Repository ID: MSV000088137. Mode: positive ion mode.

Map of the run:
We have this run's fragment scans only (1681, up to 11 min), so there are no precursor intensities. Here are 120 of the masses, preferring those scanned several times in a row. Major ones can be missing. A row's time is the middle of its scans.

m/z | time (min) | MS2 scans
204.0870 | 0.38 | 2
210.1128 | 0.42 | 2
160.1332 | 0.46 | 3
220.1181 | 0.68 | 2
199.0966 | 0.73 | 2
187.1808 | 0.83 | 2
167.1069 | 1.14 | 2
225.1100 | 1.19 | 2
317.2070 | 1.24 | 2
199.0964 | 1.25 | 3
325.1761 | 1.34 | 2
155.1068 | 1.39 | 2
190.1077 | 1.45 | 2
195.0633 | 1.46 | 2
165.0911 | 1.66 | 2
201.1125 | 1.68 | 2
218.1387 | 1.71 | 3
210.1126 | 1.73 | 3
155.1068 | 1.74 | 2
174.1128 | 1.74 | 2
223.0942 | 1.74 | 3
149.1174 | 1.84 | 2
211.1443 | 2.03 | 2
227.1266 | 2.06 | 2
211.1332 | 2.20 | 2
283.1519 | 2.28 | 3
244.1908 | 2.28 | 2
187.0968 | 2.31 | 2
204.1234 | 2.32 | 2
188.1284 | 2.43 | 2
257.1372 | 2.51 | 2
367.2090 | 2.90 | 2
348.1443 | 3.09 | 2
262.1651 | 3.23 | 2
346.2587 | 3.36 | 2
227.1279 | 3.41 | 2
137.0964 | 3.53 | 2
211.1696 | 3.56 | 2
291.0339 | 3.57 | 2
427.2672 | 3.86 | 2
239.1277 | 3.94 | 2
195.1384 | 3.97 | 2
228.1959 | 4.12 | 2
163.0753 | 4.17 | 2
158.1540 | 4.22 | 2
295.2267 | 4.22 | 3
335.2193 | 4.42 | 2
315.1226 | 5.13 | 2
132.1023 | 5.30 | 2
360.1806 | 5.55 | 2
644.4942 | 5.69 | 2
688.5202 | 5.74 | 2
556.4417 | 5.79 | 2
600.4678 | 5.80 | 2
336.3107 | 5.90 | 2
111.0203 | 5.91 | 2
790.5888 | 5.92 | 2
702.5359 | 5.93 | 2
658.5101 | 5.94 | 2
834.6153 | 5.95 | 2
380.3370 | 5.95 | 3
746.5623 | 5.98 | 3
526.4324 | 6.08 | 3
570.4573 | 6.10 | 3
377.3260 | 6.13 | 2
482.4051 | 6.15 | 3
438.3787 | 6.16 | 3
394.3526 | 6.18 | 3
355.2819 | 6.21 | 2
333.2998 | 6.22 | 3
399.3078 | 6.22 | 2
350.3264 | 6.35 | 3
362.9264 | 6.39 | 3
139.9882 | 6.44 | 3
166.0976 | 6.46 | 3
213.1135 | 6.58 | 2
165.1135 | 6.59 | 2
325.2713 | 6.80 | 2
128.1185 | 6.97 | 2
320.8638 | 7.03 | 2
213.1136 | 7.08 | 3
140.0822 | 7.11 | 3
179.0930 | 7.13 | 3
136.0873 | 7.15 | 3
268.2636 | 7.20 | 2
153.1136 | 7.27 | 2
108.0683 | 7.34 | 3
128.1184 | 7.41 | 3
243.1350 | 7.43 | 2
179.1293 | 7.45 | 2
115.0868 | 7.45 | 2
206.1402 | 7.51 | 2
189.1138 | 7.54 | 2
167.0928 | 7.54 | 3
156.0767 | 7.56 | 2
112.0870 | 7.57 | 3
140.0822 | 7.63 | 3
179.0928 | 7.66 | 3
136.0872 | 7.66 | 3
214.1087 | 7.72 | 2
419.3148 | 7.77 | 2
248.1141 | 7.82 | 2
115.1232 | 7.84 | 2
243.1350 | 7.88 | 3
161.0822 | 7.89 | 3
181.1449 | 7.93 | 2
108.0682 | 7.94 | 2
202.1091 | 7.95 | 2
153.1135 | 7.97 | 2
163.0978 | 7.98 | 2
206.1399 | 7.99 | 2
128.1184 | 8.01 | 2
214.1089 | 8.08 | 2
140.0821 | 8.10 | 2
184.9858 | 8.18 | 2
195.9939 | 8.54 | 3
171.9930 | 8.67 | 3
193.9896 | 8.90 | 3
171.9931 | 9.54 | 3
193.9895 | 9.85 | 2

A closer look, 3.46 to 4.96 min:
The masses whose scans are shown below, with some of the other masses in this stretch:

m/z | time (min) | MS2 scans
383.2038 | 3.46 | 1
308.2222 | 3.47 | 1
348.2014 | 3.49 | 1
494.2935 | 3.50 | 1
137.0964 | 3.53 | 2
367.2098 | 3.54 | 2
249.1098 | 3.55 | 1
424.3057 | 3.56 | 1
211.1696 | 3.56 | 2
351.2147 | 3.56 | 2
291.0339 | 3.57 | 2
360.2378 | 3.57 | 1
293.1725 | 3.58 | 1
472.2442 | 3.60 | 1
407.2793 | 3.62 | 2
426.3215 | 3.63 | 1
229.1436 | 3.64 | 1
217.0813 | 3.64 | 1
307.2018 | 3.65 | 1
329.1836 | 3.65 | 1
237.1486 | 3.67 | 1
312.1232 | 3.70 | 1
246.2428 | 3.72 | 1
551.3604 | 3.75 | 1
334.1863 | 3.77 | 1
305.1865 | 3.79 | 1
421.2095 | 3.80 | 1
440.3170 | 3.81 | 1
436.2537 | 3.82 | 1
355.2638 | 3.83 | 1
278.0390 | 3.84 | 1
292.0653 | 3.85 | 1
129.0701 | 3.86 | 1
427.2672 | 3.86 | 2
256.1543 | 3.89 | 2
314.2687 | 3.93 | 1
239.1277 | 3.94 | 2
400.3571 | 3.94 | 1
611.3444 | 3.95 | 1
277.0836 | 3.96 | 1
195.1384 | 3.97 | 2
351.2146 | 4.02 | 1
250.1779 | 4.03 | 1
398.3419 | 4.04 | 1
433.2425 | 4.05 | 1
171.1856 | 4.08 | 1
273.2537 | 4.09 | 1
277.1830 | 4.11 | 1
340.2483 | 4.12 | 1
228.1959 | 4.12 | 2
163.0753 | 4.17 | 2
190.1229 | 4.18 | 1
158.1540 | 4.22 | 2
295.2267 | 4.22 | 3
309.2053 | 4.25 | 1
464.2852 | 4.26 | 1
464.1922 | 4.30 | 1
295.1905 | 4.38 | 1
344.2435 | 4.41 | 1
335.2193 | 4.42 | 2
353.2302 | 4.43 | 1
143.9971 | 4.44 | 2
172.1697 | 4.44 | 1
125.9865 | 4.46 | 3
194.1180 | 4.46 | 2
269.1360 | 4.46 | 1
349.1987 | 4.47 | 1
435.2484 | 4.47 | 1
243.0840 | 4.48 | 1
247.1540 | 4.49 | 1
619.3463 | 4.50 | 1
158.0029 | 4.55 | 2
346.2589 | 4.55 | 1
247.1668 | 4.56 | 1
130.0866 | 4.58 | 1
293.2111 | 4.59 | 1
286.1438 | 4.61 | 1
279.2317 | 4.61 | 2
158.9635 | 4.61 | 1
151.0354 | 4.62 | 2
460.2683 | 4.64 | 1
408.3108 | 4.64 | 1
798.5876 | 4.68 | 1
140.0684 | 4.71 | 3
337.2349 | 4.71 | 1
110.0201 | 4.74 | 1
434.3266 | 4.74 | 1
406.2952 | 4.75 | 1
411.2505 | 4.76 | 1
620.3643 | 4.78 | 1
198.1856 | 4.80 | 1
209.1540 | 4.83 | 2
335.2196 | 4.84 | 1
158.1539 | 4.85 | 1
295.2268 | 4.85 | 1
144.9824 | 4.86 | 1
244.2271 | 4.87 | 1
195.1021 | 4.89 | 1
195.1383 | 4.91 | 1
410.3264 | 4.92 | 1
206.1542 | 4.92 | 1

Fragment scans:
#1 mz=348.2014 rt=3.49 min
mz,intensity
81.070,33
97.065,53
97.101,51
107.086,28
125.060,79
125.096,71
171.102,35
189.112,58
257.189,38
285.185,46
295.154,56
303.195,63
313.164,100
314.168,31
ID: The ion is C16H30NO7+.
Peak formulas, by exact mass:
  m/z 313.164 C16H25O6+ (loss of H2O + NH3)
  m/z 295.154 C16H23O5+ (loss of 2 H2O + NH3)
  m/z 189.112 C9H17O4+
  m/z 171.102 C9H15O3+
  m/z 125.096 C8H13O+
  m/z 125.060 C7H9O2+
  m/z 107.086 C8H11+
  m/z 97.101 C7H13+
  m/z 97.065 C6H9O+
  m/z 81.070 C6H9+

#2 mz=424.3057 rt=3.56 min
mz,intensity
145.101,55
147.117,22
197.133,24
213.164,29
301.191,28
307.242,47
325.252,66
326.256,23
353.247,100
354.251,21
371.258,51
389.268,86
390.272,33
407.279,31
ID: The ion is C24H42NO5+.
Peak formulas, by exact mass:
  m/z 407.279 C24H39O5+ (loss of NH3)
  m/z 389.268 C24H37O4+ (loss of H2O + NH3)
  m/z 371.258 C24H35O3+ (loss of 2 H2O + NH3)
  m/z 353.247 C24H33O2+
  m/z 325.252 C23H33O+
  m/z 307.242 C23H31+
  m/z 213.164 C16H21+
  m/z 197.133 C15H17+
  m/z 147.117 C11H15+
  m/z 145.101 C11H13+

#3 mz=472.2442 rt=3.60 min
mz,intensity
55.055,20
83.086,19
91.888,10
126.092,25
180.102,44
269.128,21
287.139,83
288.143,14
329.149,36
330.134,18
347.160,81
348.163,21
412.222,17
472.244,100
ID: C25H34N3O6+; most likely C25H33N3O6 as [M+H]+. No structure assigned. Likely class: Tetrapyrroles and derivatives.
Peak formulas, by exact mass:
  m/z 472.244 C25H34N3O6+ precursor
  m/z 412.222 C23H30N3O4+ (loss of C2H4O2)
  m/z 347.160 C18H23N2O5+
  m/z 330.134 C18H20NO5+
  m/z 329.149 C18H21N2O4+
  m/z 287.139 C16H19N2O3+
  m/z 269.128 C16H17N2O2+
  m/z 180.102 C10H14NO2+
  m/z 126.092 C7H12NO+
  m/z 83.086 C6H11+
  m/z 55.055 C4H7+

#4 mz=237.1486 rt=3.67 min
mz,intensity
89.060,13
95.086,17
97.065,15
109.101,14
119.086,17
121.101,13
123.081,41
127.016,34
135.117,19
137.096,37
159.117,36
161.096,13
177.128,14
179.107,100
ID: The ion is C14H21O3+.
Peak formulas, by exact mass:
  m/z 179.107 C11H15O2+ (loss of C3H6O)
  m/z 177.128 C12H17O+ (loss of C2H4O2)
  m/z 161.096 C11H13O+ (loss of C3H8O2)
  m/z 159.117 C12H15+ (loss of C2H6O3)
  m/z 137.096 C9H13O+
  m/z 135.117 C10H15+
  m/z 123.081 C8H11O+
  m/z 121.101 C9H13+
  m/z 119.086 C9H11+
  m/z 109.101 C8H13+
  m/z 97.065 C6H9O+
  m/z 95.086 C7H11+

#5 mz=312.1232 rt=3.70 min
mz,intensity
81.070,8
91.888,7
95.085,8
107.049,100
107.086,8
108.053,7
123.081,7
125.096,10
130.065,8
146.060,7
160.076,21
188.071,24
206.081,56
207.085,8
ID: C18H18NO4+; most likely C18H17NO4 as [M+H]+. No structure assigned.
Peak formulas, by exact mass:
  m/z 206.081 C11H12NO3+
  m/z 188.071 C11H10NO2+
  m/z 160.076 C10H10NO+
  m/z 146.060 C9H8NO+
  m/z 130.065 C9H8N+
  m/z 125.096 C8H13O+
  m/z 123.081 C8H11O+
  m/z 107.086 C8H11+
  m/z 107.049 C7H7O+
  m/z 95.085 C7H11+
  m/z 81.070 C6H9+

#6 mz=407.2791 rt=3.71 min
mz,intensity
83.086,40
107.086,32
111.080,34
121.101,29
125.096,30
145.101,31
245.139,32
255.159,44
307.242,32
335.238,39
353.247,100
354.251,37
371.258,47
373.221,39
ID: Likely 3-alpha-7-beta-12-keto, CC(CCC(=O)O)C1CCC2C3C(O)CC4CC(O)CCC4(C)C3CC(=O)C12C or a close isomer (C24H38O5, [M+H]+).
Possible structures for C24H38O5 [M+H]+ (probability):
  3-alpha-7-beta-12-keto, CC(CCC(=O)O)C1CCC2C3C(O)CC4CC(O)CCC4(C)C3CC(=O)C12C, p=40%
  CC(CCC(=O)O)C1CCC2C3CCC4CC(O)CCC4(C)C3C(O)C(=O)C12C, p=8%
  CC(CCC(=O)O)C1CC(=O)C2C3CCC4CC(O)CCC4(C)C3CC(O)C12C, p=4%
  other, p=48%
Peak formulas, by exact mass:
  m/z 371.258 C24H35O3+ (loss of 2 H2O)
  m/z 353.247 C24H33O2+ (loss of 3 H2O)
  m/z 335.238 C24H31O+
  m/z 307.242 C23H31+
  m/z 255.159 C14H23O4+
  m/z 245.139 C12H21O5+
  m/z 145.101 C11H13+
  m/z 125.096 C8H13O+
  m/z 121.101 C9H13+
  m/z 111.080 C7H11O+
  m/z 107.086 C8H11+
  m/z 83.086 C6H11+

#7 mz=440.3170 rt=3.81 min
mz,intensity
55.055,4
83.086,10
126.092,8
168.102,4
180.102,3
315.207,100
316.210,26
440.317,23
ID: By mass alone: 126.092 C7H12NO+, 83.086 C6H11+. Formula: undetermined. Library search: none.

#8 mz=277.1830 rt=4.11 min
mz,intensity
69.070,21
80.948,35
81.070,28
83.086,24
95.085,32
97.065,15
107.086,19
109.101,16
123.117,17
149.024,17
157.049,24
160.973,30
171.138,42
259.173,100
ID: C14H29O3S+; most likely C14H28O3S as [M+H]+. No structure assigned.
Peak formulas, by exact mass:
  m/z 259.173 C14H27O2S+ (loss of H2O)
  m/z 171.138 C10H19O2+
  m/z 123.117 C9H15+
  m/z 109.101 C8H13+
  m/z 107.086 C8H11+
  m/z 97.065 C6H9O+
  m/z 95.085 C7H11+
  m/z 83.086 C6H11+
  m/z 81.070 C6H9+
  m/z 69.070 C5H9+

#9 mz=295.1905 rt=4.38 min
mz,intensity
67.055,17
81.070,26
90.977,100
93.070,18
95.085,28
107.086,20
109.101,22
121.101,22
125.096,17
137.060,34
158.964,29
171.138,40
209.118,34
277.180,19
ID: Tentative composition C17H27O4+.
Peak formulas, by exact mass:
  m/z 277.180 C17H25O3+ (loss of H2O)
  m/z 209.118 C12H17O3+ (loss of C5H10O)
  m/z 171.138 C10H19O2+
  m/z 137.060 C8H9O2+
  m/z 125.096 C8H13O+
  m/z 121.101 C9H13+
  m/z 109.101 C8H13+
  m/z 107.086 C8H11+
  m/z 95.085 C7H11+
  m/z 93.070 C7H9+
  m/z 81.070 C6H9+
  m/z 67.055 C5H7+

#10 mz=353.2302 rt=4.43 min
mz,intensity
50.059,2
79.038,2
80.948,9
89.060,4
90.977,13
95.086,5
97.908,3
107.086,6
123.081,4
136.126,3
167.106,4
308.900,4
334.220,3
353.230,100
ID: Tentative composition C18H34NaO5+. A better scan would help confirm this.

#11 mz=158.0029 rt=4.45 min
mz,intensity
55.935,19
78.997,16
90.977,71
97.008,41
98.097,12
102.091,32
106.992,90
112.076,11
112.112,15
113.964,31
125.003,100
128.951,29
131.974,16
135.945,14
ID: Formula: undetermined. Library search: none.

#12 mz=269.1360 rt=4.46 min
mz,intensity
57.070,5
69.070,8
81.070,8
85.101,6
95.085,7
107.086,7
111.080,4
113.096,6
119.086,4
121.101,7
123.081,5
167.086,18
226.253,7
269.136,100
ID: The ion is C12H22NaO5+. Another ion of the same compound would help confirm this.
Peak formulas, by exact mass:
  m/z 269.136 C12H22NaO5+ precursor
  m/z 123.081 C8H11O+
  m/z 121.101 C9H13+
  m/z 119.086 C9H11+
  m/z 113.096 C7H13O+
  m/z 111.080 C7H11O+
  m/z 107.086 C8H11+
  m/z 95.085 C7H11+
  m/z 85.101 C6H13+
  m/z 81.070 C6H9+
  m/z 69.070 C5H9+
  m/z 57.070 C4H9+

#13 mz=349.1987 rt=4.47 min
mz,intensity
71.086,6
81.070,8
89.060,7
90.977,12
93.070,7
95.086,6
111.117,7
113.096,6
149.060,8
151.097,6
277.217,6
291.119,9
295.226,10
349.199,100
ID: C18H30NaO5+; most likely C18H30O5 as [M+Na]+. No structure assigned. A better scan would help confirm this.
Peak formulas, by exact mass:
  m/z 349.199 C18H30NaO5+ precursor
  m/z 291.119 C14H20NaO5+ (loss of C4H10)
  m/z 151.097 C6H15O4+
  m/z 149.060 C9H9O2+
  m/z 113.096 C7H13O+
  m/z 111.117 C8H15+
  m/z 95.086 C7H11+
  m/z 93.070 C7H9+
  m/z 81.070 C6H9+
  m/z 71.086 C5H11+

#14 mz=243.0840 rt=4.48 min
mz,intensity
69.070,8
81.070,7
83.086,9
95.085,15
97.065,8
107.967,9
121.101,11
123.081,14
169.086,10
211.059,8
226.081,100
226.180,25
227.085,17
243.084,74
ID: By mass alone: 97.065 C6H9O+, 83.086 C6H11+, 81.070 C6H9+, 69.070 C5H9+. Ranked ion formulas (unconfirmed): C15H15OS+ 0.45; C9H16NaO6+ 0.08. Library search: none.

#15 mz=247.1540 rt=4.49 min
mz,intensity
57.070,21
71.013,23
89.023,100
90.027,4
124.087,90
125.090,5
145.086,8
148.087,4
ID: [M+H]+ of C12H22O5; best candidate, uncertain: dibutyl (s)-malate, CCCCOC(=O)CC(O)C(=O)OCCCC. Likely class: Hydroxy acids and derivatives.
Possible structures for C12H22O5 [M+H]+ (probability):
  dibutyl (s)-malate, CCCCOC(=O)CC(O)C(=O)OCCCC, p=67%
  other, p=33%
Peak formulas, by exact mass:
  m/z 145.086 C7H13O3+
  m/z 89.023 C3H5O3+
  m/z 71.013 C3H3O2+
  m/z 57.070 C4H9+

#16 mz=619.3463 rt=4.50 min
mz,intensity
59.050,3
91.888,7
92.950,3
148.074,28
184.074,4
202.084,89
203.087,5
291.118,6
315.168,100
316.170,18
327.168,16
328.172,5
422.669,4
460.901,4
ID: [M+Na]+ of C33H48N4O6, probably Stercobilinogen, CCC1C(=O)NC(Cc2[nH]c(Cc3[nH]c(CC4NC(=O)C(C)C4CC)c(C)c3CCC(=O)O)c(CCC(=O)O)c2C)C1C.
Possible structures for C33H48N4O6 [M+Na]+ (probability):
  Stercobilinogen, CCC1C(=O)NC(Cc2[nH]c(Cc3[nH]c(CC4NC(=O)C(C)C4CC)c(C)c3CCC(=O)O)c(CCC(=O)O)c2C)C1C, p=77%
  other, p=23%
Peak formulas, by exact mass:
  m/z 327.168 C17H24N2NaO3+
  m/z 315.168 C16H24N2NaO3+
  m/z 291.118 C23H15+
  m/z 202.084 C10H13NNaO2+
  m/z 148.074 C7H11NNaO+

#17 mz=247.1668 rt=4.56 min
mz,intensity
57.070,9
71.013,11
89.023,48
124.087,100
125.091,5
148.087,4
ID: The ion is C14H24NaO2+. Another ion of the same compound would help confirm this.

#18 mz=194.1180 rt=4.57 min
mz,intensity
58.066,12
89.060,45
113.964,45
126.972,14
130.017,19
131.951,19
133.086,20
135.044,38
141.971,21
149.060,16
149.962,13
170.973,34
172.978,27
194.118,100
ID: Tentative composition C11H16NO2+. A better scan would help confirm this.

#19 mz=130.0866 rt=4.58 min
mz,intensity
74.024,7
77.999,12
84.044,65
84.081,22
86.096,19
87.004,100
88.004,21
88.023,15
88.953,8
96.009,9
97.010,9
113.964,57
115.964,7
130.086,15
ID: C6H12NO2+; most likely C6H11NO2 as [M+H]+. No structure assigned. Some main peaks are unassigned, so the spectrum may be mixed.

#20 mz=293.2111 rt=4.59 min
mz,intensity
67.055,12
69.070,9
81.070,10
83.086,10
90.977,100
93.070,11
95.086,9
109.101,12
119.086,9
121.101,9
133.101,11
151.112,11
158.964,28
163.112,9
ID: The ion is C18H29O3+. Some main peaks are unassigned, so the spectrum may be mixed.

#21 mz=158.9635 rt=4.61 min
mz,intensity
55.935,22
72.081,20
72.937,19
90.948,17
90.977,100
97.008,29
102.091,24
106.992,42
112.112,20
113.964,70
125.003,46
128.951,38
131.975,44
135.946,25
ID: Formula: undetermined. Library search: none.

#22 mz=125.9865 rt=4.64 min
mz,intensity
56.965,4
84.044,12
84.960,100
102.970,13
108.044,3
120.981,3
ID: Probably not a sample metabolite as such: calcium adduct ion, CaC3H4NO2+.

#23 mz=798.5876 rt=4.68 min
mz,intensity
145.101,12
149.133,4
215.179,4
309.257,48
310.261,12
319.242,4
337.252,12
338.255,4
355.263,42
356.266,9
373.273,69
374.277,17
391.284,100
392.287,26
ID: Likely 12-Ketolithocholic acid, CC(CCC(=O)O)C1CCC2C3CCC4CC(O)CCC4(C)C3CC(=O)C12C or a close isomer (C24H38O4, [2M+NH4]+). Likely class: Steroids and steroid derivatives. Another ion of the same compound would help confirm this.
Peak formulas, by exact mass:
  m/z 391.284 C24H39O4+
  m/z 373.273 C24H37O3+
  m/z 355.263 C24H35O2+
  m/z 337.252 C24H33O+
  m/z 309.257 C23H33+
  m/z 215.179 C16H23+
  m/z 149.133 C11H17+
  m/z 145.101 C11H13+

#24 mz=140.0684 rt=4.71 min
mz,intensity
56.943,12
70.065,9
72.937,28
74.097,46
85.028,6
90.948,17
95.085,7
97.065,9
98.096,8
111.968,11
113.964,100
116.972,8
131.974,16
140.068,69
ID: By mass alone: 70.065 C4H8N+. Formula: undetermined. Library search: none.

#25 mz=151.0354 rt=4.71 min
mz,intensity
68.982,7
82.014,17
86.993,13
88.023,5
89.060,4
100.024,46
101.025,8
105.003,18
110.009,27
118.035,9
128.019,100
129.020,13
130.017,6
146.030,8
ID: Probably not a sample metabolite as such: magnesium adduct ion, MgC5H7N2O2+.

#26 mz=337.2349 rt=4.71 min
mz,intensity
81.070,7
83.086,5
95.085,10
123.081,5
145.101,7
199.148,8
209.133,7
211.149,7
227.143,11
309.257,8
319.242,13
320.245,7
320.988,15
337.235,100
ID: Tentative composition C18H34NaO4+. A better scan would help confirm this.

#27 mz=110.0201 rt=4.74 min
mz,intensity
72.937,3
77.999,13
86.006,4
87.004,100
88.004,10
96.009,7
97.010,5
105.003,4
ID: Reads as inorganic or metal-containing ion. A better scan would help confirm this.

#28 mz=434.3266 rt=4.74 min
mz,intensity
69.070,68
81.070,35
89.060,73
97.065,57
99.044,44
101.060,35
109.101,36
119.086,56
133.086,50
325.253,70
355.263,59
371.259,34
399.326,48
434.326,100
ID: Tentative composition C26H44NO4+.
Peak formulas, by exact mass:
  m/z 434.326 C26H44NO4+ precursor
  m/z 371.259 C24H35O3+
  m/z 355.263 C24H35O2+
  m/z 325.253 C23H33O+
  m/z 119.086 C9H11+
  m/z 109.101 C8H13+
  m/z 101.060 C5H9O2+
  m/z 99.044 C5H7O2+
  m/z 97.065 C6H9O+
  m/z 81.070 C6H9+
  m/z 69.070 C5H9+

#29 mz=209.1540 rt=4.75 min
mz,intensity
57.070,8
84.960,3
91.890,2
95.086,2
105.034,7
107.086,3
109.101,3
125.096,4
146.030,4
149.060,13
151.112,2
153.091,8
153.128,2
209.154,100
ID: Losses from the precursor: C4H8 to 153.091. By mass alone: 153.128 C10H17O+, 151.112 C10H15O+, 125.096 C8H13O+, 109.101 C8H13+, 107.086 C8H11+, 95.086 C7H11+, 57.070 C4H9+. Formula: undetermined. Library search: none.

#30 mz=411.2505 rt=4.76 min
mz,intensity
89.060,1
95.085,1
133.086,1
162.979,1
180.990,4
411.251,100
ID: C24H36NaO4+; most likely C24H36O4 as [M+Na]+. No structure assigned. Likely class: Steroids and steroid derivatives. Another ion of the same compound would help confirm this.
Peak formulas, by exact mass:
  m/z 411.251 C24H36NaO4+ precursor
  m/z 95.085 C7H11+

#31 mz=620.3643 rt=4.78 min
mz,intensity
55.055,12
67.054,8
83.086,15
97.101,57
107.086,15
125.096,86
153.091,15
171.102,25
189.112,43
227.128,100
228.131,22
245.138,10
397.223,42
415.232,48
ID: Tentative composition C30H54NO12+.
Peak formulas, by exact mass:
  m/z 415.232 C21H35O8+
  m/z 397.223 C21H33O7+
  m/z 245.138 C12H21O5+
  m/z 227.128 C12H19O4+
  m/z 189.112 C9H17O4+
  m/z 171.102 C9H15O3+
  m/z 153.091 C9H13O2+
  m/z 125.096 C8H13O+
  m/z 107.086 C8H11+
  m/z 97.101 C7H13+
  m/z 83.086 C6H11+
  m/z 67.054 C5H7+
  m/z 55.055 C4H7+

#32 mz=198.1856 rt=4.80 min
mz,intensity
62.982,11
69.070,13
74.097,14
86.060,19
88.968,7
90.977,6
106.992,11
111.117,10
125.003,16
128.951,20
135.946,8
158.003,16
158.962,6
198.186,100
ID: The ion is C12H24NO+. A better scan would help confirm this.

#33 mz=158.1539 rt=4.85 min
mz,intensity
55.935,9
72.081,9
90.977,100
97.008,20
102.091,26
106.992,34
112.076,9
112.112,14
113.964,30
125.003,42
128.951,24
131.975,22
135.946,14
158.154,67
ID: C9H20NO+; most likely C9H19NO as [M+H]+. No structure assigned. Some main peaks are unassigned, so the spectrum may be mixed.

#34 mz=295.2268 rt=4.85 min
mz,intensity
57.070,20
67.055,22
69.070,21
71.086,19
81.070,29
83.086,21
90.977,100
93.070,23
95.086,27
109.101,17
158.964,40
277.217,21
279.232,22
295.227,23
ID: C18H31O3+; most likely C18H30O3 as [M+H]+. No structure assigned.
Peak formulas, by exact mass:
  m/z 295.227 C18H31O3+ precursor
  m/z 277.217 C18H29O2+ (loss of H2O)
  m/z 109.101 C8H13+
  m/z 95.086 C7H11+
  m/z 93.070 C7H9+
  m/z 83.086 C6H11+
  m/z 81.070 C6H9+
  m/z 71.086 C5H11+
  m/z 69.070 C5H9+
  m/z 67.055 C5H7+
  m/z 57.070 C4H9+

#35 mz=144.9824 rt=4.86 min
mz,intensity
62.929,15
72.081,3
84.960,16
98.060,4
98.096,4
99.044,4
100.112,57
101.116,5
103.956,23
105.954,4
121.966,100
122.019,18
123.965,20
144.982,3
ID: Reads as inorganic or metal-containing ion. A better scan would help confirm this.

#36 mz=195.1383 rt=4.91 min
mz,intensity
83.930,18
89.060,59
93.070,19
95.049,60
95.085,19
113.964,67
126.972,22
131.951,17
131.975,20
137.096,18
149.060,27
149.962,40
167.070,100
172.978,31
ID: C12H19O2+; most likely C12H18O2 as [M+H]+. No structure assigned. Some main peaks are unassigned, so the spectrum may be mixed.

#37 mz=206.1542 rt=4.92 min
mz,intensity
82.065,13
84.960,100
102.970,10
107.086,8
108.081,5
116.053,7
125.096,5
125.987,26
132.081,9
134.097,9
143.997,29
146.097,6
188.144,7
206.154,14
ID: Tentative composition C13H20NO+. Some main peaks are unassigned, so the spectrum may be mixed.

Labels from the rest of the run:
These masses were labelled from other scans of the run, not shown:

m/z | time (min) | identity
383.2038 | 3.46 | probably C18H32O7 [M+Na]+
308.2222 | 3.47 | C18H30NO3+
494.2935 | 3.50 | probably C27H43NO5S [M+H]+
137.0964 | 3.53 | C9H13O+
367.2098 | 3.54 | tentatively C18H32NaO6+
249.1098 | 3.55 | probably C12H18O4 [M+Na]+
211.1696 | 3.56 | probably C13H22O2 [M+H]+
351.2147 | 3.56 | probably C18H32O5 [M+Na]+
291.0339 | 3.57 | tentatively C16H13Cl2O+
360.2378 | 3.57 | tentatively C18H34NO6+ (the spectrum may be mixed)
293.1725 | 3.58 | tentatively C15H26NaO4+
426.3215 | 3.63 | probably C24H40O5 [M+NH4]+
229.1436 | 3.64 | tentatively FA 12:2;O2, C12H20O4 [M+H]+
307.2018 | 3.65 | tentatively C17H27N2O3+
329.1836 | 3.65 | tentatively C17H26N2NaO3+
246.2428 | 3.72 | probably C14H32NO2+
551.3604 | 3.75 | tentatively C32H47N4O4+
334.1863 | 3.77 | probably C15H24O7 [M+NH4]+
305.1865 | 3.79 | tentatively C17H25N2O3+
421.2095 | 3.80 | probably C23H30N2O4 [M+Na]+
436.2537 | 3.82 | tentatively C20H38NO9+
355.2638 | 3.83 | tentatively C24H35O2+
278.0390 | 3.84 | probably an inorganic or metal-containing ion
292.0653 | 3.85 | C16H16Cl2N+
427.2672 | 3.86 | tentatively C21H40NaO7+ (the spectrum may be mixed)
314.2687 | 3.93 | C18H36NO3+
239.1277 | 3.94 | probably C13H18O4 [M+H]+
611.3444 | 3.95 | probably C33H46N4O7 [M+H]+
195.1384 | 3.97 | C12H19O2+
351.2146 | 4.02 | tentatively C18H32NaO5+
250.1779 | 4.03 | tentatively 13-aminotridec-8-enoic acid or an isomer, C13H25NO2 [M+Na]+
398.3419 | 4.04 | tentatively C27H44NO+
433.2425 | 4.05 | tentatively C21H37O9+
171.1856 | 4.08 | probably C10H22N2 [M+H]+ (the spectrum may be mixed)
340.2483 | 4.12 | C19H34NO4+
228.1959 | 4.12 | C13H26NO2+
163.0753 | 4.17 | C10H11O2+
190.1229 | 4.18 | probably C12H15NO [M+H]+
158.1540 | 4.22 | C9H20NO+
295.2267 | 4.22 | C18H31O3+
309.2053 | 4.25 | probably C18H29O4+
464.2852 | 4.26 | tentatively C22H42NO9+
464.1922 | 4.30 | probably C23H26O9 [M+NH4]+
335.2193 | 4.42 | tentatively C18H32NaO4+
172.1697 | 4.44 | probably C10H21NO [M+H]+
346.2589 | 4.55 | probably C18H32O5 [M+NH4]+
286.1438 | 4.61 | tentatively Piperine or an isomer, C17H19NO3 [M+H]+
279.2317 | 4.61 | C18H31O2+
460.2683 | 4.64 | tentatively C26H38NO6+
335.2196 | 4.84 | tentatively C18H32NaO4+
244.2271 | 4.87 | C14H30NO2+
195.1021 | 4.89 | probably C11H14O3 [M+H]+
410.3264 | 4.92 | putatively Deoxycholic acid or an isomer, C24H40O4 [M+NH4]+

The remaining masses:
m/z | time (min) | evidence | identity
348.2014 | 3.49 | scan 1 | C16H30NO7+
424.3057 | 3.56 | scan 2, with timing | probably [M+NH4]+ of the molecule that gives 407.2793 (likely 3-alpha-7-beta-12-keto or an isomer)
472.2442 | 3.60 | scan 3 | probably C25H33N3O6 [M+H]+
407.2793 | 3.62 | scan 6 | likely 3-alpha-7-beta-12-keto or an isomer, C24H38O5 [M+H]+
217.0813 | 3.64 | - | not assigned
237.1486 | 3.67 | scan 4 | C14H21O3+
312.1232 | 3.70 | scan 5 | probably C18H17NO4 [M+H]+
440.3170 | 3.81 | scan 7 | not assigned
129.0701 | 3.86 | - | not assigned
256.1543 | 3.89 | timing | probably [M+NH4]+ of the molecule that gives 239.1277 (C13H18O4)
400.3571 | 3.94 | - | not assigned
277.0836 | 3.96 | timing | probably [M+K]+ of the molecule that gives 239.1277 (C13H18O4)
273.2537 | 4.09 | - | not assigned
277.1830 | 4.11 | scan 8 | probably C14H28O3S [M+H]+
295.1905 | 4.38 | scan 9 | tentatively C17H27O4+
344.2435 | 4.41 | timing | probably [M+NH4]+ of the molecule that gives 349.1987 (C18H30O5)
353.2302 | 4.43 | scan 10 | tentatively C18H34NaO5+
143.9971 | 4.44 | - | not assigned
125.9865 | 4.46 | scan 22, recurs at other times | probably a calcium adduct ion (perhaps background, or a peak's tail)
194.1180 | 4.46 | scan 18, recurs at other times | tentatively C11H16NO2+ (perhaps background, or a peak's tail)
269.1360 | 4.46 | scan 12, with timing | probably [M+Na]+ of the molecule that gives 247.1540 (tentatively dibutyl (s)-malate), usually a lab contaminant
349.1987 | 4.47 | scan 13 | probably C18H30O5 [M+Na]+
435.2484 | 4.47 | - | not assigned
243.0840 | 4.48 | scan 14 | not assigned
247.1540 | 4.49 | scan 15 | tentatively dibutyl (s)-malate, C12H22O5 [M+H]+, usually a lab contaminant
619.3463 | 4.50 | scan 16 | likely Stercobilinogen, C33H48N4O6 [M+Na]+
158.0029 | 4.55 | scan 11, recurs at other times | not assigned (perhaps background, or a peak's tail)
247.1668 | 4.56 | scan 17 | probably C14H24NaO2+
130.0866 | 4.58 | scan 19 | probably C6H11NO2 [M+H]+ (the spectrum may be mixed)
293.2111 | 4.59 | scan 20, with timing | probably [M+H-2H2O]+ of the molecule that gives 346.2589 (C18H32O5)
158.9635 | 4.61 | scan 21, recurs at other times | not assigned (perhaps background, or a peak's tail)
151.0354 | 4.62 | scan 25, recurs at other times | probably a magnesium adduct ion (perhaps background, or a peak's tail)
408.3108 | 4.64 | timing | probably [M+NH4]+ of the molecule that gives 798.5876 (likely 12-Ketolithocholic acid or an isomer)
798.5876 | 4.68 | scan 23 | likely 12-Ketolithocholic acid or an isomer, C24H38O4 [2M+NH4]+
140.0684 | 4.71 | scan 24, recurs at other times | not assigned (perhaps background, or a peak's tail)
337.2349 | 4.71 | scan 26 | tentatively C18H34NaO4+
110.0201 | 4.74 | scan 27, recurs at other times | probably an inorganic or metal-containing ion (perhaps background, or a peak's tail)
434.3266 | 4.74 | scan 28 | tentatively C26H44NO4+
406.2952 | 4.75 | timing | probably [M+NH4]+ of the molecule that gives 411.2505 (C24H36O4)
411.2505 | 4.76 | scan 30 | probably C24H36O4 [M+Na]+
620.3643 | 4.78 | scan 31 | tentatively C30H54NO12+
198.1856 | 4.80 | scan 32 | probably C12H24NO+
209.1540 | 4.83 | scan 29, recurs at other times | not assigned (perhaps background, or a peak's tail)
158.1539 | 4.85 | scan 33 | probably C9H19NO [M+H]+ (the spectrum may be mixed)
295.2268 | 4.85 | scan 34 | probably C18H30O3 [M+H]+
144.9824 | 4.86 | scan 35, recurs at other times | probably an inorganic or metal-containing ion (perhaps background, or a peak's tail)
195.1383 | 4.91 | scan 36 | probably C12H18O2 [M+H]+ (the spectrum may be mixed)
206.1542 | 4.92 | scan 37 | tentatively C13H20NO+ (the spectrum may be mixed)

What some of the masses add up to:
- At 3.62 min, 2 masses probably come from one molecule, likely 3-alpha-7-beta-12-keto or an isomer (C24H38O5): 407.2793 [M+H]+ and 424.3057 [M+NH4]+.
- At 3.94 min, 3 masses probably come from one molecule, C13H18O4: 239.1277 [M+H]+, 256.1543 [M+NH4]+ and 277.0836 [M+K]+.
- At 4.47 min, 2 masses probably come from one molecule, C18H30O5: 349.1987 [M+Na]+ and 344.2435 [M+NH4]+.
- At 4.49 min, 2 masses probably come from one molecule, tentatively dibutyl (s)-malate (C12H22O5), usually a lab contaminant: 247.1540 [M+H]+ and 269.1360 [M+Na]+.
- At 4.55 min, 2 masses probably come from one molecule, C18H32O5: 346.2589 [M+NH4]+ and 293.2111 [M+H-2H2O]+.
- At 4.68 min, 2 masses probably come from one molecule, likely 12-Ketolithocholic acid or an isomer (C24H38O4): 798.5876 [2M+NH4]+ and 408.3108 [M+NH4]+.
- At 4.76 min, 2 masses probably come from one molecule, C24H36O4: 411.2505 [M+Na]+ and 406.2952 [M+NH4]+.